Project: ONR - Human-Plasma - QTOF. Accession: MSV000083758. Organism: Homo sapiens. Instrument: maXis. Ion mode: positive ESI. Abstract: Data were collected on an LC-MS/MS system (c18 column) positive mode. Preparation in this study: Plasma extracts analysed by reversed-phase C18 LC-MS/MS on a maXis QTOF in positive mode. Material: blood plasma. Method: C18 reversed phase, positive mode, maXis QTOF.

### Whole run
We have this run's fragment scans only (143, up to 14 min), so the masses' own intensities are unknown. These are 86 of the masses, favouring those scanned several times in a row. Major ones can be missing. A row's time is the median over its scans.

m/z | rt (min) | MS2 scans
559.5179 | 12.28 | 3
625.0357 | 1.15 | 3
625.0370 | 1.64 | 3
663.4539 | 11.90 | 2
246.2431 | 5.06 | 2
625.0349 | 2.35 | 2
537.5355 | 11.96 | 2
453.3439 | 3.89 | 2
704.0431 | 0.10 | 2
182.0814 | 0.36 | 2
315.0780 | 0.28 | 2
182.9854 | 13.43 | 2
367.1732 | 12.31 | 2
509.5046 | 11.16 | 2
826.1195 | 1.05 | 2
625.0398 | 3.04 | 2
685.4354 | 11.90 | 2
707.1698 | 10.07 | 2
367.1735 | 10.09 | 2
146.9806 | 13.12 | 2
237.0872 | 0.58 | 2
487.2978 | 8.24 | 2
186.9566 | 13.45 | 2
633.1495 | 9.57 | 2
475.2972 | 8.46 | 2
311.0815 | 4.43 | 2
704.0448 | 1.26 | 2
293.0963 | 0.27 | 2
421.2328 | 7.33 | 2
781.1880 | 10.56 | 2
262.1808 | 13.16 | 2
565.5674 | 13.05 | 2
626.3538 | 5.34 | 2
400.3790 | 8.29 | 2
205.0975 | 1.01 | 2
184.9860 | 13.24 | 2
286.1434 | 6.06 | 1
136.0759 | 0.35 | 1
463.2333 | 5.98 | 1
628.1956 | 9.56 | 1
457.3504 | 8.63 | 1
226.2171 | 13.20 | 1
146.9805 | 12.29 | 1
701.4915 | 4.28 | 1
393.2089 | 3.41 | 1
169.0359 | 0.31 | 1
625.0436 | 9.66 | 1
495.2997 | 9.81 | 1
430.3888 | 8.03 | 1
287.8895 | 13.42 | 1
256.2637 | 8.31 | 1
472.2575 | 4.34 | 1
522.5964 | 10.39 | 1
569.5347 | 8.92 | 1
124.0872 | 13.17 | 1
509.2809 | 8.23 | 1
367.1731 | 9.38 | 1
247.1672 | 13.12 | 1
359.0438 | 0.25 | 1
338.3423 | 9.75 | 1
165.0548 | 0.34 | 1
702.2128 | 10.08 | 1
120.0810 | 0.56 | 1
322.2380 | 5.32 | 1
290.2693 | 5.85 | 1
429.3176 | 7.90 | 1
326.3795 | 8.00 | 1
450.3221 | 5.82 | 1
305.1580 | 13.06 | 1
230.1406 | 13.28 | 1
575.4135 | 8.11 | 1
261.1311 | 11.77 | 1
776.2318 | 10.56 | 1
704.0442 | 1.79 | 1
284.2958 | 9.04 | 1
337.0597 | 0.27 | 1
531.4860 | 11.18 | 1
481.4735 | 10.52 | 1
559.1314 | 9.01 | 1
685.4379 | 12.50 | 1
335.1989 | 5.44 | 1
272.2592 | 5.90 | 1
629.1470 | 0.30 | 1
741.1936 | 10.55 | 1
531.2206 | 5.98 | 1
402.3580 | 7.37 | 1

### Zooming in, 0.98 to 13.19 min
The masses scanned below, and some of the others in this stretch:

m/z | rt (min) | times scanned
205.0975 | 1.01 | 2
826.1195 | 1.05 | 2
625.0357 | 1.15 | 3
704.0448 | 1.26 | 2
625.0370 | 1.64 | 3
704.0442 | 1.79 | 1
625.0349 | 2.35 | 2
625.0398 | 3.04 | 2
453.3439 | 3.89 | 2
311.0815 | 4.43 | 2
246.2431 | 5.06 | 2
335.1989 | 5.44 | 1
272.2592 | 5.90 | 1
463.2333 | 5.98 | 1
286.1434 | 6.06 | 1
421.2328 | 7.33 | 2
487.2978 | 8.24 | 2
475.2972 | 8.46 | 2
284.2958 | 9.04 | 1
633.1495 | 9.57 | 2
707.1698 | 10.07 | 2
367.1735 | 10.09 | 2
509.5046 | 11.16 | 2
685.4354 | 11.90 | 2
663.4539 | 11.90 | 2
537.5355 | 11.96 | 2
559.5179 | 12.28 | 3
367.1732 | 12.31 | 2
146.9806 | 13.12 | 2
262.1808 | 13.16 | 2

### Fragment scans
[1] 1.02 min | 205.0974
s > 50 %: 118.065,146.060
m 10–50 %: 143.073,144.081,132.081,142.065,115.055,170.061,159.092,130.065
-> Level 2: Tryptophan | C11H12N2O2 | [M+H]+ | NC(Cc1c[nH]c2ccccc12)C(=O)O.
Assigned peaks: 115.055 = C9H7+ (loss of C2H6N2O2) | 118.065 = C8H8N+ (loss of C3H5NO2) | 130.065 = C9H8N+ indolylmethyl (quinolinium) | 132.081 = C9H10N+ (loss of C2H3NO2) | 142.065 = C10H8N+ (loss of CH5NO2) | 143.073 = C10H9N+• | 144.081 = C10H10N+ (loss of CH3NO2) | 146.060 = C9H8NO+ (loss of C2H5NO) | 159.092 = C10H11N2+ tryptophan immonium | 170.061 = C11H8NO+ (loss of H2O + NH3)

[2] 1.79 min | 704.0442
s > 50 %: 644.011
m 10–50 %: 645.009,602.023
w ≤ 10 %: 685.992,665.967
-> Formula only (level 4): C19H21ClF3N3O20, [M+H]+.
Assigned peaks: 644.011 = C18H18ClF3NO19+ (loss of CH4N2O) | 645.009 = C17H17ClF3N2O19+ (loss of C2H5NO)

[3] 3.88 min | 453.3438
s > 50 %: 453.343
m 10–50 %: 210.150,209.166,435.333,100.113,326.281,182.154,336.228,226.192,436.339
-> The ion is C24H45N4O4+. Likely class: Lactams.
Assigned peaks: 100.113 = C6H14N+ | 182.154 = C11H20NO+ | 209.166 = C12H21N2O+ | 210.150 = C12H20NO2+ | 226.192 = C12H24N3O+ | 326.281 = C18H36N3O2+ (loss of C6H9NO2) | 336.228 = C18H30N3O3+ (loss of C6H15NO) | 435.333 = C24H43N4O3+ (loss of H2O) | 453.343 = C24H45N4O4+ precursor

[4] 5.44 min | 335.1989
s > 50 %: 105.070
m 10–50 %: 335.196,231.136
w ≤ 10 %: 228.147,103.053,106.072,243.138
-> Likely formula C19H22N6 ([M+H]+, ion C19H23N6+).
Chance of each structure for C19H22N6 [M+H]+: 2-N,4-N-bis(2-phenylethyl)-1,3,5-triazine-2,4,6-triamine, Nc1nc(NCCc2ccccc2)nc(NCCc2ccccc2)n1, p=5% | Cc1ccccc1CNc1nc(N)nc(NCc2ccccc2C)n1 (in silico), p=5% | Cc1ccc(CNc2nc(N)nc(NCc3ccc(C)cc3)n2)cc1 (in silico), p=3% | other, p=87%
Assigned peaks: 103.053 = C8H7+ | 105.070 = C8H9+ | 231.136 = C11H15N6+ (loss of C8H8) | 335.196 = C19H23N6+ precursor

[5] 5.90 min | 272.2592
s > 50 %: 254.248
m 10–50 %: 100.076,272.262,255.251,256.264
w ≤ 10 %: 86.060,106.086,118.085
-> Likely formula C16H33NO2 ([M+H]+, ion C16H34NO2+).
Chance of each structure for C16H33NO2 [M+H]+: CCCCCCCCCCCCN1CCOC(O)C1 (in silico), p=11% | other, p=89%
Assigned peaks: 86.060 = C4H8NO+ (loss of C12H26O) | 100.076 = C5H10NO+ (loss of C11H24O) | 106.086 = C4H12NO2+ (loss of C12H22) | 254.248 = C16H32NO+ (loss of H2O)

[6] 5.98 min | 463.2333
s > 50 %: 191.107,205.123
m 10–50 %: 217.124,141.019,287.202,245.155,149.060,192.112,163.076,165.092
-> The ion is C25H35O8+.
Assigned peaks: 141.019 = C6H5O4+ | 149.060 = C9H9O2+ | 163.076 = C10H11O2+ | 165.092 = C10H13O2+ | 191.107 = C12H15O2+ | 205.123 = C13H17O2+ | 217.124 = C14H17O2+ | 287.202 = C19H27O2+ (loss of C6H8O6)

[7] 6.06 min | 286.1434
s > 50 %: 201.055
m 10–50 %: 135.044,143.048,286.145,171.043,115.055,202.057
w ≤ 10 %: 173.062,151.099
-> Putatively Piperine (C17H19NO3, [M+H]+): c1cc2c(cc1C=CC=CC(=O)N1CCCCC1)OCO2. Compound class: Alkaloids and derivatives.
Assigned peaks: 115.055 = C9H7+ (loss of C8H13NO3) | 135.044 = C8H7O2+ (loss of C9H13NO) | 201.055 = C12H9O3+ (loss of C5H11N) | 286.145 = C17H20NO3+ precursor

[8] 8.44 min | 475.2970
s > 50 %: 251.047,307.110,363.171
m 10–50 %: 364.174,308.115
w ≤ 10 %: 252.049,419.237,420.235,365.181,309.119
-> Likely formula C28H43O4P ([M+H]+, ion C28H44O4P+). Likely class: Organic phosphoric acids and derivatives.
Assigned peaks: 251.047 = C12H12O4P+ | 307.110 = C16H20O4P+ (loss of C12H24) | 363.171 = C20H28O4P+ (loss of C8H16)

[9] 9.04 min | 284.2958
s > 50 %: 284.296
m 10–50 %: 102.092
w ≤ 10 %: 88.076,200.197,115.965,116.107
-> Likely formula C18H37NO ([M+H]+, ion C18H38NO+).
Chance of each structure for C18H37NO [M+H]+: Dodecanamide, N-hexyl-, CCCCCCCCCCCC(=O)NCCCCCC, p=42% | N-ethylpalmitamide, CCCCCCCCCCCCCCCC(=O)NCC, p=5% | other, p=53%
Assigned peaks: 88.076 = C4H10NO+ (loss of C14H28) | 102.092 = C5H12NO+ (loss of C13H26) | 116.107 = C6H14NO+ (loss of C12H24) | 284.296 = C18H38NO+ precursor

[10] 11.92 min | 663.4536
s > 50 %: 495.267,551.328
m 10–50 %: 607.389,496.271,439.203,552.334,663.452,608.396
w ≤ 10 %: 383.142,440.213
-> Tris(2,4-di-tert-butylphenyl)phosphate, C42H63O4P, [M+H]+, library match (level 2). SMILES CC(C)(C)c1ccc(OP(=O)(Oc2ccc(C(C)(C)C)cc2C(C)(C)C)Oc2ccc(C(C)(C)C)cc2C(C)(C)C)c(C(C)(C)C)c1.
Assigned peaks: 383.142 = C22H24O4P+ | 439.203 = C26H32O4P+ | 495.267 = C30H40O4P+ (loss of C12H24) | 551.328 = C34H48O4P+ (loss of C8H16) | 663.452 = C42H64O4P+ precursor

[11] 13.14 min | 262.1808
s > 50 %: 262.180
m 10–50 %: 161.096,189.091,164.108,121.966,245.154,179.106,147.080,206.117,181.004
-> The ion is C16H24NO2+.
Assigned peaks: 147.080 = C10H11O+ (loss of C6H13NO) | 161.096 = C11H13O+ (loss of C5H11NO) | 164.108 = C10H14NO+ (loss of C6H10O) | 179.106 = C11H15O2+ (loss of C5H9N) | 189.091 = C12H13O2+ (loss of C4H11N) | 206.117 = C12H16NO2+ (loss of C4H8) | 245.154 = C16H21O2+ (loss of NH3) | 262.180 = C16H24NO2+ precursor

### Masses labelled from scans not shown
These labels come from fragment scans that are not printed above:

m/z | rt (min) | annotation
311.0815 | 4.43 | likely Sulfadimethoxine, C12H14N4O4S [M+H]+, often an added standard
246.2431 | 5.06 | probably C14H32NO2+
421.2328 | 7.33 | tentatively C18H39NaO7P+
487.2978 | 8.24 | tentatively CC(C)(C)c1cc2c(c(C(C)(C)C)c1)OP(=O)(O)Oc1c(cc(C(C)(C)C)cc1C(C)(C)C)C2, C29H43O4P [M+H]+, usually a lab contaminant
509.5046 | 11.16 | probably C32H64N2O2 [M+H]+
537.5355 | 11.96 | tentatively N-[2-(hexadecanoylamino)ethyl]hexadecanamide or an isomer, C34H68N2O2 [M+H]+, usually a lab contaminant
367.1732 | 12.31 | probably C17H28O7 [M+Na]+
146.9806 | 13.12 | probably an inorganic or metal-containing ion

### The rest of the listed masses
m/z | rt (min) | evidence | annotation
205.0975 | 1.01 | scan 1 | putatively Tryptophan, C11H12N2O2 [M+H]+
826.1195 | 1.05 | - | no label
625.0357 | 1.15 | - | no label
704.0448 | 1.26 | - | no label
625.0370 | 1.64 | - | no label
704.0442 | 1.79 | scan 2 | probably C19H21ClF3N3O20 [M+H]+
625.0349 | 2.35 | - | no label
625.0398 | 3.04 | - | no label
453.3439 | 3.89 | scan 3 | C24H45N4O4+
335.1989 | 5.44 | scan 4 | probably C19H22N6 [M+H]+
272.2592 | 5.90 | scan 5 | probably C16H33NO2 [M+H]+
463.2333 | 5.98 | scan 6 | C25H35O8+
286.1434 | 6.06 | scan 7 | putatively Piperine, C17H19NO3 [M+H]+
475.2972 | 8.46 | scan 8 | probably C28H43O4P [M+H]+
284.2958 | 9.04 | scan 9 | probably C18H37NO [M+H]+
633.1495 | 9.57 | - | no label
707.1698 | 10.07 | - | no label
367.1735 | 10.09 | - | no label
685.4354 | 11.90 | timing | probably [M+Na]+ of the molecule that gives 663.4539 (putatively Tris(2,4-di-tert-butylphenyl)phosphate), usually a lab contaminant
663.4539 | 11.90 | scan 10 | putatively Tris(2,4-di-tert-butylphenyl)phosphate, C42H63O4P [M+H]+, usually a lab contaminant
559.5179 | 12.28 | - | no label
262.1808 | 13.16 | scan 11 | C16H24NO2+

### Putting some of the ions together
- At 11.90 min, 2 masses probably come from one molecule, putatively Tris(2,4-di-tert-butylphenyl)phosphate (C42H63O4P), usually a lab contaminant: 663.4539 [M+H]+ and 685.4354 [M+Na]+.